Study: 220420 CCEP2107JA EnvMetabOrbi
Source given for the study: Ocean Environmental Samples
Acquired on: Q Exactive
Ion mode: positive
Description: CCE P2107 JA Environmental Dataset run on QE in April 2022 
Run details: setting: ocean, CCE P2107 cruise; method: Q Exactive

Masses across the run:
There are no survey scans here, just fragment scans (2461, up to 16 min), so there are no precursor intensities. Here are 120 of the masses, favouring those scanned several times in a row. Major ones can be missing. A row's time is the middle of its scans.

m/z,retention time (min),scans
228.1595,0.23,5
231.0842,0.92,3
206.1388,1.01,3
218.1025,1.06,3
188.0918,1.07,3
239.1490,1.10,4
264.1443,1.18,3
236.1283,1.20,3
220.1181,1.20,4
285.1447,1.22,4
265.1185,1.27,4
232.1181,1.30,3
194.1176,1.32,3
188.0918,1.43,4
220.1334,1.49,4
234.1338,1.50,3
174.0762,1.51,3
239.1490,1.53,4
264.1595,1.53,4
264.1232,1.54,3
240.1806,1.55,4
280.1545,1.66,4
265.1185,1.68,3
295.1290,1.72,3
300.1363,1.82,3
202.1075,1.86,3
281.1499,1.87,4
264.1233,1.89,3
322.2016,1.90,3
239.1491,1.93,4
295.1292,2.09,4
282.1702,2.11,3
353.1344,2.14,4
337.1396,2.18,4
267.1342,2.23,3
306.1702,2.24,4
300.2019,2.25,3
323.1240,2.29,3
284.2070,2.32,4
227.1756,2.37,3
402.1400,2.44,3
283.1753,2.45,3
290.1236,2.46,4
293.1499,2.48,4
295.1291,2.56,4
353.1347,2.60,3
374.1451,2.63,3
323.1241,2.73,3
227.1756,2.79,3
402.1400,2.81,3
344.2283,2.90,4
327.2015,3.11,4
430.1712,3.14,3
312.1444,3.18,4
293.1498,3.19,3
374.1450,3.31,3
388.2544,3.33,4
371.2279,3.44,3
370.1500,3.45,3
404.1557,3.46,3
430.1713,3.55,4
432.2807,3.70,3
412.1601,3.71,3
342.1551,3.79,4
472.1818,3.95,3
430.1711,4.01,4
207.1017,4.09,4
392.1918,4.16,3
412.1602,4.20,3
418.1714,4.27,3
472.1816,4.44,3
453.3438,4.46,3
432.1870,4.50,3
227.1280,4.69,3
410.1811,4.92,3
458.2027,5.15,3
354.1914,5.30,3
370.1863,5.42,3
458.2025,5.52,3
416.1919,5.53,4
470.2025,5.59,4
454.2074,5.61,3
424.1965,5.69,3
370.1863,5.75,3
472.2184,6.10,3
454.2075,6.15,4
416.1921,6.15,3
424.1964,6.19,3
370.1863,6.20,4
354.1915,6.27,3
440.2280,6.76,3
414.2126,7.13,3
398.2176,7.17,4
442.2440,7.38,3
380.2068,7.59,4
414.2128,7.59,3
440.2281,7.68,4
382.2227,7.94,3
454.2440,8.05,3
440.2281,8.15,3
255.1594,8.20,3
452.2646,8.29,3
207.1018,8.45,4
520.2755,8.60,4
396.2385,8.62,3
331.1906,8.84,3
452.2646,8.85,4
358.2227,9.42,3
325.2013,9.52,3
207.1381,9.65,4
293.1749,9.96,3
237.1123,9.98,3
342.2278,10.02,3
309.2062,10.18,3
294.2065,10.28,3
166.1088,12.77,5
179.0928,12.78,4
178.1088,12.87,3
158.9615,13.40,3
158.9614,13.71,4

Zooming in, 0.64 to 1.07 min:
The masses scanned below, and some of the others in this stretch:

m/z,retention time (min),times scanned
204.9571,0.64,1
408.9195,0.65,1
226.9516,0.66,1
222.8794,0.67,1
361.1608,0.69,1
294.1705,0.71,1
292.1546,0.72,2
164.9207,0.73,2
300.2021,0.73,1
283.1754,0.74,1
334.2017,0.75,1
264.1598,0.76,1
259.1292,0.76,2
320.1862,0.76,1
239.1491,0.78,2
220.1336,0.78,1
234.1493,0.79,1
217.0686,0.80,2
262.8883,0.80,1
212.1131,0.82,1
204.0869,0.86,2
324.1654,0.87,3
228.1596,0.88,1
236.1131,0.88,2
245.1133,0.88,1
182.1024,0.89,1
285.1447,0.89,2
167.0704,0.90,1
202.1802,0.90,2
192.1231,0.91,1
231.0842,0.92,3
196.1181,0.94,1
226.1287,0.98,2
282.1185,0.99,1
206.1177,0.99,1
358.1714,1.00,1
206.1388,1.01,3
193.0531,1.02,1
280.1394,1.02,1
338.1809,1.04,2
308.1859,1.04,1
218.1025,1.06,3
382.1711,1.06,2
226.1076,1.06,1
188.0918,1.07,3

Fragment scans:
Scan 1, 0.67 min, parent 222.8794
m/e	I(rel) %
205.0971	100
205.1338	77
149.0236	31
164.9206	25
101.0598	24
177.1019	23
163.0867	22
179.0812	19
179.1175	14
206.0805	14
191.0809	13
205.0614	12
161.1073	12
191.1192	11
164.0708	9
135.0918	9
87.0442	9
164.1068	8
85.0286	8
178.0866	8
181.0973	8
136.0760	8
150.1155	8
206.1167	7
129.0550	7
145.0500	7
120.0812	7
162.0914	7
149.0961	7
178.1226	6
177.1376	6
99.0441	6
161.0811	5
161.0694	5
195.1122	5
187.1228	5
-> No annotation.

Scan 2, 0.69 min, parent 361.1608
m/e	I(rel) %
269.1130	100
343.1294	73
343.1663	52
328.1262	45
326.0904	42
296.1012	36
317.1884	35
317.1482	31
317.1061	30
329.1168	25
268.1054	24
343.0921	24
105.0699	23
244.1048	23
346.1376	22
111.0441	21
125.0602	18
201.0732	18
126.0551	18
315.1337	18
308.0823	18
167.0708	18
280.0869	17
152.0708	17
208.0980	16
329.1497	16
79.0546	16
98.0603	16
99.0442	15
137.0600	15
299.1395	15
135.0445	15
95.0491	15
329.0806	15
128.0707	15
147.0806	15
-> Ion C15H25N2O8+, likely [M+H]+ of C15H24N2O8; structure open. This scan alone may not settle the call.
Annotated peaks:
  346.1376 C14H22N2O8+•
  328.1262 C14H20N2O7+•
  296.1012 C13H16N2O6+•
  269.1130 C12H17N2O5+ (C3H8O3 lost)
  268.1054 C12H16N2O5+•
  244.1048 C10H16N2O5+•
  167.0708 C9H11O3+
  152.0708 C8H10NO2+
  147.0806 C10H11O+
  137.0600 C8H9O2+
  135.0445 C8H7O2+
  128.0707 C6H10NO2+
  126.0551 C6H8NO2+
  125.0602 C7H9O2+
  111.0441 C6H7O2+
  105.0699 C8H9+
  99.0442 C5H7O2+
  98.0603 C5H8NO+
  95.0491 C6H7O+
  79.0546 C6H7+

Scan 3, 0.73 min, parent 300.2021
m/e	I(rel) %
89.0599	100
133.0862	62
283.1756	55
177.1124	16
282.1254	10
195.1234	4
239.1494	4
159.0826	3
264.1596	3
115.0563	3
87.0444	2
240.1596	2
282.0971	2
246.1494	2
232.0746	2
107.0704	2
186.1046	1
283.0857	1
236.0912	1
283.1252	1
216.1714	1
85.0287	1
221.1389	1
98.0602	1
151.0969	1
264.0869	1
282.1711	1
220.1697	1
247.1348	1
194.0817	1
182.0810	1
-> [M+NH4]+ of C12H26O7: Hexaethylene glycol, OCCOCCOCCOCCOCCOCCO, or an isomer much like it. Class: Organooxygen compounds.
Structure candidates for C12H26O7 [M+NH4]+, most likely first:
  Hexaethylene glycol, OCCOCCOCCOCCOCCOCCO 0.47
  not listed 0.53
Annotated peaks:
  283.1756 C12H27O7+ (NH3 lost)
  239.1494 C10H23O6+ (C2H7NO lost)
  195.1234 C8H19O5+
  133.0862 C6H13O3+
  89.0599 C4H9O2+

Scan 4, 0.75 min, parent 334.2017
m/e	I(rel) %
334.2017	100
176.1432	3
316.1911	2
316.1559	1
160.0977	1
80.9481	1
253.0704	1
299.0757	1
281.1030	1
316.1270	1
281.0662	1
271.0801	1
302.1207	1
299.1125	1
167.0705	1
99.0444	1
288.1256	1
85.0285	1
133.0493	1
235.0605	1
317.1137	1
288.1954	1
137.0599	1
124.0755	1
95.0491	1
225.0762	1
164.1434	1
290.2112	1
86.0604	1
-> Ion formula C19H28NO4+; adduct and structure open.
Annotated peaks:
  334.2017 precursor
  316.1911 C19H26NO3+ (H2O lost)
  290.2112 C18H28NO2+ (CO2 lost)
  288.1954 C18H26NO2+ (CH2O2 lost)
  176.1432 C12H18N+
  167.0705 C9H11O3+
  164.1434 C11H18N+
  160.0977 C7H14NO3+
  137.0599 C8H9O2+
  133.0493 C5H9O4+
  124.0755 C7H10NO+
  99.0444 C5H7O2+
  95.0491 C6H7O+
  86.0604 C4H8NO+
  85.0285 C4H5O2+

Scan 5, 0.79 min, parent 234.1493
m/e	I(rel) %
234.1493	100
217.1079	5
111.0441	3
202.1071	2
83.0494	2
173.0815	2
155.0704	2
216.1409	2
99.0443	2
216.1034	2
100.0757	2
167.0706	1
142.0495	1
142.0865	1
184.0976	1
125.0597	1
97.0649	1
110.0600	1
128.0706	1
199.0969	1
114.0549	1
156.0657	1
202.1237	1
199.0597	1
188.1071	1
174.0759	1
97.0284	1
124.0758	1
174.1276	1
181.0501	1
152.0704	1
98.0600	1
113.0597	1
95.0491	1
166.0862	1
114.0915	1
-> Ion formula C14H20NO2+; adduct and structure open.
Annotated peaks:
  234.1493 precursor
  202.1237 C13H16NO+ (CH4O lost)
  188.1071 C12H14NO+ (C2H6O lost)
  174.1276 C12H16N+ (C2H4O2 lost)
  166.0862 C9H12NO2+ (C5H8 lost)
  152.0704 C8H10NO2+ (C6H10 lost)
  142.0865 C7H12NO2+ (C7H8 lost)
  128.0706 C6H10NO2+
  125.0597 C7H9O2+
  124.0758 C7H10NO+
  114.0915 C6H12NO+
  114.0549 C5H8NO2+
  113.0597 C6H9O2+
  111.0441 C6H7O2+
  110.0600 C6H8NO+
  100.0757 C5H10NO+
  99.0443 C5H7O2+
  98.0600 C5H8NO+
  97.0649 C6H9O+
  97.0284 C5H5O2+
  95.0491 C6H7O+
  83.0494 C5H7O+

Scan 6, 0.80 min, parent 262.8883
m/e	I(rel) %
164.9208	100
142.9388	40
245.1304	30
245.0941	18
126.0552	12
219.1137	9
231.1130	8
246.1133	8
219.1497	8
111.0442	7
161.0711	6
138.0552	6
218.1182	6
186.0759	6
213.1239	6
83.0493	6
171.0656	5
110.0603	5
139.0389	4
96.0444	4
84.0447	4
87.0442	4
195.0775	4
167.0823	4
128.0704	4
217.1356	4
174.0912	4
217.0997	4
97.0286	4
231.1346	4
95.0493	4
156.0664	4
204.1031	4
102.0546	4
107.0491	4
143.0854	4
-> Likely inorganic or metal-containing ion. This scan alone may not settle the call.

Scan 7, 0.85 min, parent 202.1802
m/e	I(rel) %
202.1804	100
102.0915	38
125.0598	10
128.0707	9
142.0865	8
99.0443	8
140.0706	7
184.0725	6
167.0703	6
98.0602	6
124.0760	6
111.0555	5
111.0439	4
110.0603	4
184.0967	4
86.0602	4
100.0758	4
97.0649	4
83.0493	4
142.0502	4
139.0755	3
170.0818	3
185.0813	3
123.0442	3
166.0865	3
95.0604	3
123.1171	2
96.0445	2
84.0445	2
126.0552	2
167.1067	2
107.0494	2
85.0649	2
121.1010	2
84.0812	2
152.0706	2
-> [M+H]+ of C11H23NO2; a weak lead is 4-Hydroxy-1-(2-hydroxyethyl)-2,2,6,6-tetramethylpiperidine, CC1(C)CC(O)CC(C)(C)N1CCO or something close to it.

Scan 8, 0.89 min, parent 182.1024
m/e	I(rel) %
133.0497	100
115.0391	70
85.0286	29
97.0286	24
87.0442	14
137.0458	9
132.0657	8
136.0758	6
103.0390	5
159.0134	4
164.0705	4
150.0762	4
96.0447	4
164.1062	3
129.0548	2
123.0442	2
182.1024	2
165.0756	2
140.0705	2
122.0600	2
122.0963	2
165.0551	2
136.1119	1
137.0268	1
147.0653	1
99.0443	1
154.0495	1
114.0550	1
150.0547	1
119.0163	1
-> Ion C6H16NO5+, likely [M+NH4]+ of C6H12O5; structure open. Class: Organooxygen compounds.
Structure candidates for C6H12O5 [M+NH4]+, most likely first:
  Methyl alpha-arabinofuranoside, COC1OC(CO)C(O)C1O 0.23
  COC1OCC(O)C(O)C1O 0.21
  2-(hydroxymethyl)-2-methoxyoxolane-3,4-diol, COC1(CO)OCC(O)C1O 0.03
  4-(hydroxymethyl)-2-methoxyoxolane-3,4-diol, COC1OCC(O)(CO)C1O (in silico) 0.03
  not listed 0.50
Annotated peaks:
  182.1024 precursor
  133.0497 C5H9O4+
  115.0391 C5H7O3+
  103.0390 C4H7O3+
  97.0286 C5H5O2+
  87.0442 C4H7O2+
  85.0286 C4H5O2+

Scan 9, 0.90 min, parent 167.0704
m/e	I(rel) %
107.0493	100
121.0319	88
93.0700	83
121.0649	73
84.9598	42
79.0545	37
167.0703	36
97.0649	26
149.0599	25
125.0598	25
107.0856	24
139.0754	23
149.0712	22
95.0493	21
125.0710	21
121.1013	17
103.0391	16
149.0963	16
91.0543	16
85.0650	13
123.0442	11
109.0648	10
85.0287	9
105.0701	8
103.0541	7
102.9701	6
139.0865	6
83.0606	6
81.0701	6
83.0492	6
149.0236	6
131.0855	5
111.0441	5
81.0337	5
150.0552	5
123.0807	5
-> Ion formula C9H11O3+; adduct and structure open.
Annotated peaks:
  167.0703 precursor
  149.0599 C9H9O2+ (H2O lost)
  139.0754 C8H11O2+ (CO lost)
  125.0598 C7H9O2+ (C2H2O lost)
  123.0807 C8H11O+ (CO2 lost)
  123.0442 C7H7O2+ (C2H4O lost)
  121.0649 C8H9O+ (CH2O2 lost)
  111.0441 C6H7O2+ (C3H4O lost)
  109.0648 C7H9O+ (C2H2O2 lost)
  107.0493 C7H7O+ (C2H4O2 lost)
  105.0701 C8H9+ (CH2O3 lost)
  103.0541 C8H7+ (CH2O2 + H2O lost)
  103.0391 C4H7O3+ (C5H4 lost)
  97.0649 C6H9O+ (C3H2O2 lost)
  95.0493 C6H7O+ (C3H4O2 lost)
  93.0700 C7H9+ (C2H2O3 lost)
  91.0543 C7H7+ (C2H4O3 lost)
  85.0650 C5H9O+ (C4H2O2 lost)
  85.0287 C4H5O2+ (C5H6O lost)
  83.0492 C5H7O+ (C4H4O2 lost)
  81.0701 C6H9+ (C3H2O3 lost)
  81.0337 C5H5O+ (C4H6O2 lost)
  79.0545 C6H7+ (C3H4O3 lost)

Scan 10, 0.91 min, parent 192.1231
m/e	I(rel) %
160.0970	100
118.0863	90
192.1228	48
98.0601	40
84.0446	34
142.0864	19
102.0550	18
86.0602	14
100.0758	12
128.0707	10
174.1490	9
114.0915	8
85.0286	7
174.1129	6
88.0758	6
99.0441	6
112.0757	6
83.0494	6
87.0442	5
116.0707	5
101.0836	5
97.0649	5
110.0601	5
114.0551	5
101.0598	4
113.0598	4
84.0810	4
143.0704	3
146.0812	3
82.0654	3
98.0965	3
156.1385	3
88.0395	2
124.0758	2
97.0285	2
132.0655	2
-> Ion formula C8H18NO4+; adduct and structure open. Class: Organooxygen compounds.
Annotated peaks:
  192.1228 precursor
  174.1129 C8H16NO3+ (H2O lost)
  160.0970 C7H14NO3+ (CH4O lost)
  142.0864 C7H12NO2+
  128.0707 C6H10NO2+
  118.0863 C5H12NO2+ (C3H6O2 lost)
  116.0707 C5H10NO2+ (C3H8O2 lost)
  114.0915 C6H12NO+ (C2H6O3 lost)
  114.0551 C5H8NO2+
  112.0757 C6H10NO+
  110.0601 C6H8NO+
  102.0550 C4H8NO2+ (C4H10O2 lost)
  100.0758 C5H10NO+ (C3H8O3 lost)
  99.0441 C5H7O2+
  98.0601 C5H8NO+
  97.0649 C6H9O+
  88.0758 C4H10NO+
  87.0442 C4H7O2+
  86.0602 C4H8NO+
  85.0286 C4H5O2+
  84.0446 C4H6NO+
  83.0494 C5H7O+

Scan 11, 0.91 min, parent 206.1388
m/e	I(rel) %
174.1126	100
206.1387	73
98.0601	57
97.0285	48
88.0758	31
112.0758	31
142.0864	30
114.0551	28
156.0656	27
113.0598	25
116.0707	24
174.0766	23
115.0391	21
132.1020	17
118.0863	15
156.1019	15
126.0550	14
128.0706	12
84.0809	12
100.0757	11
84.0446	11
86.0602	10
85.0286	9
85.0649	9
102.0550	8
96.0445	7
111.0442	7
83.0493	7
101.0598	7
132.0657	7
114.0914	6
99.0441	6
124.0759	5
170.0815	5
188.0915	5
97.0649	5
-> Ion formula C9H20NO4+; adduct and structure open.
Annotated peaks:
  206.1387 precursor
  174.1126 C8H16NO3+ (CH4O lost)
  156.1019 C8H14NO2+
  142.0864 C7H12NO2+
  132.1020 C6H14NO2+ (C3H6O2 lost)
  132.0657 C5H10NO3+ (C4H10O lost)
  128.0706 C6H10NO2+
  126.0550 C6H8NO2+
  124.0759 C7H10NO+
  118.0863 C5H12NO2+ (C4H8O2 lost)
  116.0707 C5H10NO2+ (C4H10O2 lost)
  114.0914 C6H12NO+ (C3H8O3 lost)
  113.0598 C6H9O2+
  112.0758 C6H10NO+
  111.0442 C6H7O2+
  102.0550 C4H8NO2+
  101.0598 C5H9O2+
  100.0757 C5H10NO+
  99.0441 C5H7O2+
  98.0601 C5H8NO+
  97.0649 C6H9O+
  97.0285 C5H5O2+
  96.0445 C5H6NO+
  88.0758 C4H10NO+
  86.0602 C4H8NO+
  85.0649 C5H9O+
  85.0286 C4H5O2+
  84.0809 C5H10N+
  84.0446 C4H6NO+
  83.0493 C5H7O+

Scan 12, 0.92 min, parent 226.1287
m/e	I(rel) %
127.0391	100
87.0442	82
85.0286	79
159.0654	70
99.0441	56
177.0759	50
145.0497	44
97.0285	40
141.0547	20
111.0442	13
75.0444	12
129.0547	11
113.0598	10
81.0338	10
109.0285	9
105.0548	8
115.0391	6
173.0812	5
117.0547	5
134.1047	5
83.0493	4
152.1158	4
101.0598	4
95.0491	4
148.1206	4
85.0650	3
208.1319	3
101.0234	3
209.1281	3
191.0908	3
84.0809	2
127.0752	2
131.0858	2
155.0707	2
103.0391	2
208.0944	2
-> Ion C8H20NO6+, likely [M+NH4]+ of C8H16O6; structure open. Class: Organooxygen compounds.
Annotated peaks:
  177.0759 C7H13O5+
  173.0812 C8H13O4+ (2 H2O + NH3 lost)
  159.0654 C7H11O4+
  145.0497 C6H9O4+
  141.0547 C7H9O3+
  129.0547 C6H9O3+
  127.0391 C6H7O3+
  117.0547 C5H9O3+
  115.0391 C5H7O3+
  113.0598 C6H9O2+
  111.0442 C6H7O2+
  109.0285 C6H5O2+
  105.0548 C4H9O3+
  101.0598 C5H9O2+
  99.0441 C5H7O2+
  97.0285 C5H5O2+
  87.0442 C4H7O2+
  85.0286 C4H5O2+
  83.0493 C5H7O+
  81.0338 C5H5O+
  75.0444 C3H7O2+

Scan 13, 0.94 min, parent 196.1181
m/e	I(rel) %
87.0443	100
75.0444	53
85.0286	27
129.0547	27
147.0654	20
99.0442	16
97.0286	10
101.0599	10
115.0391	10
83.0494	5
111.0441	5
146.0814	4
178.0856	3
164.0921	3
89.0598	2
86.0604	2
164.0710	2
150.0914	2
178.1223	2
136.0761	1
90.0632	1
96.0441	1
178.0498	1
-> Ion formula C7H18NO5+; adduct and structure open. Class: Organooxygen compounds.
Annotated peaks:
  147.0654 C6H11O4+
  129.0547 C6H9O3+
  115.0391 C5H7O3+
  111.0441 C6H7O2+
  101.0599 C5H9O2+
  99.0442 C5H7O2+
  97.0286 C5H5O2+
  87.0443 C4H7O2+
  85.0286 C4H5O2+
  83.0494 C5H7O+
  75.0444 C3H7O2+

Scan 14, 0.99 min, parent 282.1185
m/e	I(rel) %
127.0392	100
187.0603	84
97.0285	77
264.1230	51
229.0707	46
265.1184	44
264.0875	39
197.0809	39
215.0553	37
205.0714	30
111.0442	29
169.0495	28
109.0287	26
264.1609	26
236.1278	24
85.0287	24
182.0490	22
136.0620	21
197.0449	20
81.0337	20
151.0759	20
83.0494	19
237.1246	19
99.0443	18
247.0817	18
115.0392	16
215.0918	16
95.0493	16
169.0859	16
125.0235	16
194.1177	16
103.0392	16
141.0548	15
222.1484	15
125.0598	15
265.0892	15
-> Ion C10H20NO8+, likely [M+NH4]+ of C10H16O8; structure open.
Annotated peaks:
  247.0817 C10H15O7+ (H2O + NH3 lost)
  229.0707 C10H13O6+ (2 H2O + NH3 lost)
  215.0553 C9H11O6+
  205.0714 C8H13O6+ (C2H7NO2 lost)
  197.0449 C9H9O5+
  187.0603 C8H11O5+
  169.0859 C9H13O3+
  169.0495 C8H9O4+
  151.0759 C9H11O2+
  141.0548 C7H9O3+
  127.0392 C6H7O3+
  125.0598 C7H9O2+
  125.0235 C6H5O3+
  115.0392 C5H7O3+
  111.0442 C6H7O2+
  109.0287 C6H5O2+
  103.0392 C4H7O3+
  99.0443 C5H7O2+
  97.0285 C5H5O2+
  95.0493 C6H7O+
  85.0287 C4H5O2+
  83.0494 C5H7O+
  81.0337 C5H5O+

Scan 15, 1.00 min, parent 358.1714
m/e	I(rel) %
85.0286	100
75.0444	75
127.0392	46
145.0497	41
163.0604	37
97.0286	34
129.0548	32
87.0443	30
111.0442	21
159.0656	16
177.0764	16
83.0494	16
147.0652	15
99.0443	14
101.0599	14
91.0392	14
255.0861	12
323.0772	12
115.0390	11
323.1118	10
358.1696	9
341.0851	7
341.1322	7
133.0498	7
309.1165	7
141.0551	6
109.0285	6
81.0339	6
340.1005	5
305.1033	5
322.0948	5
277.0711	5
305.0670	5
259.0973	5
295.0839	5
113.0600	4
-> Ion C13H28NO10+, likely [M+NH4]+ of C13H24O10; structure open. Class: Organooxygen compounds.
Annotated peaks:
  358.1696 precursor
  255.0861 C12H15O6+
  177.0764 C7H13O5+
  163.0604 C6H11O5+
  159.0656 C7H11O4+
  147.0652 C6H11O4+
  145.0497 C6H9O4+
  141.0551 C7H9O3+
  133.0498 C5H9O4+
  129.0548 C6H9O3+
  127.0392 C6H7O3+
  115.0390 C5H7O3+
  113.0600 C6H9O2+
  111.0442 C6H7O2+
  109.0285 C6H5O2+
  101.0599 C5H9O2+
  99.0443 C5H7O2+
  97.0286 C5H5O2+
  91.0392 C3H7O3+
  87.0443 C4H7O2+
  85.0286 C4H5O2+
  83.0494 C5H7O+
  81.0339 C5H5O+
  75.0444 C3H7O2+

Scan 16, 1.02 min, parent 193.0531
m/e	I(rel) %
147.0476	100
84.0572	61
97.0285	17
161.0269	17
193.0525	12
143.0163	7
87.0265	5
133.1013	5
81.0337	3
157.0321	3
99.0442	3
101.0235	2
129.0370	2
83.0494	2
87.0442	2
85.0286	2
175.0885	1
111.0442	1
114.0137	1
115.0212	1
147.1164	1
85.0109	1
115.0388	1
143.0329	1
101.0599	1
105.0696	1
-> Ion C7H13O4S+, likely [M+H]+ of C7H12O4S; structure open.
Annotated peaks:
  193.0525 precursor
  161.0269 C6H9O3S+ (CH4O lost)
  147.0476 C6H11O2S+ (CH2O2 lost)
  143.0163 C6H7O2S+
  97.0285 C5H5O2+
  87.0265 C4H7S+

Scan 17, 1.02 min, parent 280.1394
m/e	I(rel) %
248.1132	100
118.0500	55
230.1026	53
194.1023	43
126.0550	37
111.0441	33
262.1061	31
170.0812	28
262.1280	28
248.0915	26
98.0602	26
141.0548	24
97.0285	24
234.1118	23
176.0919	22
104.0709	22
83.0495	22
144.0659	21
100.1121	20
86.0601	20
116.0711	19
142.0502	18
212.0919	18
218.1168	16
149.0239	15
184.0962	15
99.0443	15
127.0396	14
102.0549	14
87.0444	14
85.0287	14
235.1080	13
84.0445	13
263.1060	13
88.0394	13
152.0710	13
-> Ion C11H22NO7+, likely [M+H]+ of C11H21NO7; structure open.
Annotated peaks:
  262.1280 C11H20NO6+ (H2O lost)
  248.1132 C10H18NO6+ (CH4O lost)
  230.1026 C10H16NO5+
  212.0919 C10H14NO4+
  194.1023 C7H16NO5+ (C4H6O2 lost)
  184.0962 C9H14NO3+
  176.0919 C7H14NO4+
  170.0812 C8H12NO3+
  152.0710 C8H10NO2+
  149.0239 C8H5O3+
  144.0659 C6H10NO3+
  142.0502 C6H8NO3+
  141.0548 C7H9O3+
  127.0396 C6H7O3+
  126.0550 C6H8NO2+
  118.0500 C4H8NO3+
  116.0711 C5H10NO2+
  111.0441 C6H7O2+
  104.0709 C4H10NO2+
  102.0549 C4H8NO2+
  100.1121 C6H14N+
  99.0443 C5H7O2+
  98.0602 C5H8NO+
  97.0285 C5H5O2+
  88.0394 C3H6NO2+
  87.0444 C4H7O2+
  86.0601 C4H8NO+
  85.0287 C4H5O2+
  84.0445 C4H6NO+
  83.0495 C5H7O+

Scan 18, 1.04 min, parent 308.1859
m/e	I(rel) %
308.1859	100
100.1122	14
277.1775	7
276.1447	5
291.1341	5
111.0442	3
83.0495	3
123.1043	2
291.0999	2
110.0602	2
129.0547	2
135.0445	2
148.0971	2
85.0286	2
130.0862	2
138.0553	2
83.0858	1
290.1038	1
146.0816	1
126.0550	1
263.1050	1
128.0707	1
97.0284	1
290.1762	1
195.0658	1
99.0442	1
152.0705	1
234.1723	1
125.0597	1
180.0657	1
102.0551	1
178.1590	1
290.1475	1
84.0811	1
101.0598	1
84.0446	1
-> Ion formula C17H26NO4+; adduct and structure open.
Annotated peaks:
  308.1859 precursor
  290.1762 C17H24NO3+ (H2O lost)
  195.0658 C10H11O4+
  180.0657 C9H10NO3+
  178.1590 C12H20N+
  152.0705 C8H10NO2+
  148.0971 C6H14NO3+
  146.0816 C6H12NO3+
  138.0553 C7H8NO2+
  135.0445 C8H7O2+
  130.0862 C6H12NO2+
  129.0547 C6H9O3+
  128.0707 C6H10NO2+
  126.0550 C6H8NO2+
  125.0597 C7H9O2+
  111.0442 C6H7O2+
  110.0602 C6H8NO+
  102.0551 C4H8NO2+
  101.0598 C5H9O2+
  100.1122 C6H14N+
  99.0442 C5H7O2+
  97.0284 C5H5O2+
  85.0286 C4H5O2+
  84.0811 C5H10N+
  84.0446 C4H6NO+
  83.0858 C6H11+
  83.0495 C5H7O+

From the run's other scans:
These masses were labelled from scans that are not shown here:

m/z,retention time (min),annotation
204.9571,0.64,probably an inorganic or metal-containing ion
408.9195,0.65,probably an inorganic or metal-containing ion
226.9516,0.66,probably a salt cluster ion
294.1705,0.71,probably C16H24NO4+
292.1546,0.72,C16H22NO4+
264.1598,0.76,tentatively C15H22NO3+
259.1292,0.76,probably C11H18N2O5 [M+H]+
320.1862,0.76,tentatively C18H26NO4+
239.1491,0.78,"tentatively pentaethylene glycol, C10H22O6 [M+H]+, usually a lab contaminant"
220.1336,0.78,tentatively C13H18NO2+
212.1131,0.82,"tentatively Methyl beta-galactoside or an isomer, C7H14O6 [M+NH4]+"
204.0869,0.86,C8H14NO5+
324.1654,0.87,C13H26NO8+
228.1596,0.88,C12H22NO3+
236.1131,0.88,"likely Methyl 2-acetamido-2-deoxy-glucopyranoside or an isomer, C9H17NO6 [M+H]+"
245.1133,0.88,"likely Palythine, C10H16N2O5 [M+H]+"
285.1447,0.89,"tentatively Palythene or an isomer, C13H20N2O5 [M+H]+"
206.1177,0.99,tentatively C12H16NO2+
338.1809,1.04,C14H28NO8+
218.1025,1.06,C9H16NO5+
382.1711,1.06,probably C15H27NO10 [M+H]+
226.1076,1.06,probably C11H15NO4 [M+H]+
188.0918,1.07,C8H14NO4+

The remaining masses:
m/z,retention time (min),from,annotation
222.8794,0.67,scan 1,not assigned
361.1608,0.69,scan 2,probably C15H24N2O8 [M+H]+
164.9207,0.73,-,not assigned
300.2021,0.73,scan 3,"Hexaethylene glycol or an isomer, C12H26O7 [M+NH4]+, usually a lab contaminant"
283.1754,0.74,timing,"probably [M+H]+ of the molecule that gives 300.2021 (Hexaethylene glycol or an isomer), usually a lab contaminant"
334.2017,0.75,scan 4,C19H28NO4+
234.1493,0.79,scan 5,C14H20NO2+
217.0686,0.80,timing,probably [M+Na]+ of the molecule that gives 212.1131 (tentatively Methyl beta-galactoside or an isomer)
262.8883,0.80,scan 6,probably an inorganic or metal-containing ion
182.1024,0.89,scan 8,probably C6H12O5 [M+NH4]+
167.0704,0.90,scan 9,C9H11O3+
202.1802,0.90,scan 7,"tentatively 4-Hydroxy-1-(2-hydroxyethyl)-2,2,6,6-tetramethylpiperidine or an isomer, C11H23NO2 [M+H]+, usually a lab contaminant"
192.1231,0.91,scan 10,C8H18NO4+
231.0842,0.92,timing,probably [M+Na]+ of the molecule that gives 226.1287 (C8H16O6)
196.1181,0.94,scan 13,C7H18NO5+
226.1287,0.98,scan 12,probably C8H16O6 [M+NH4]+
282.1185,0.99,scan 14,probably C10H16O8 [M+NH4]+
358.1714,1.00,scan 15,probably C13H24O10 [M+NH4]+
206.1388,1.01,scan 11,C9H20NO4+
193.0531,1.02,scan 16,probably C7H12O4S [M+H]+
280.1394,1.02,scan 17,probably C11H21NO7 [M+H]+
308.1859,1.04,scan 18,C17H26NO4+

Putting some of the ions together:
- At 0.73 min, 2 masses probably come from one molecule, Hexaethylene glycol or an isomer (C12H26O7), usually a lab contaminant: 300.2021 [M+NH4]+ and 283.1754 [M+H]+.
- At 0.82 min, 2 masses probably come from one molecule, tentatively Methyl beta-galactoside or an isomer (C7H14O6): 212.1131 [M+NH4]+ and 217.0686 [M+Na]+.
- At 0.98 min, 2 masses probably come from one molecule, C8H16O6: 226.1287 [M+NH4]+ and 231.0842 [M+Na]+.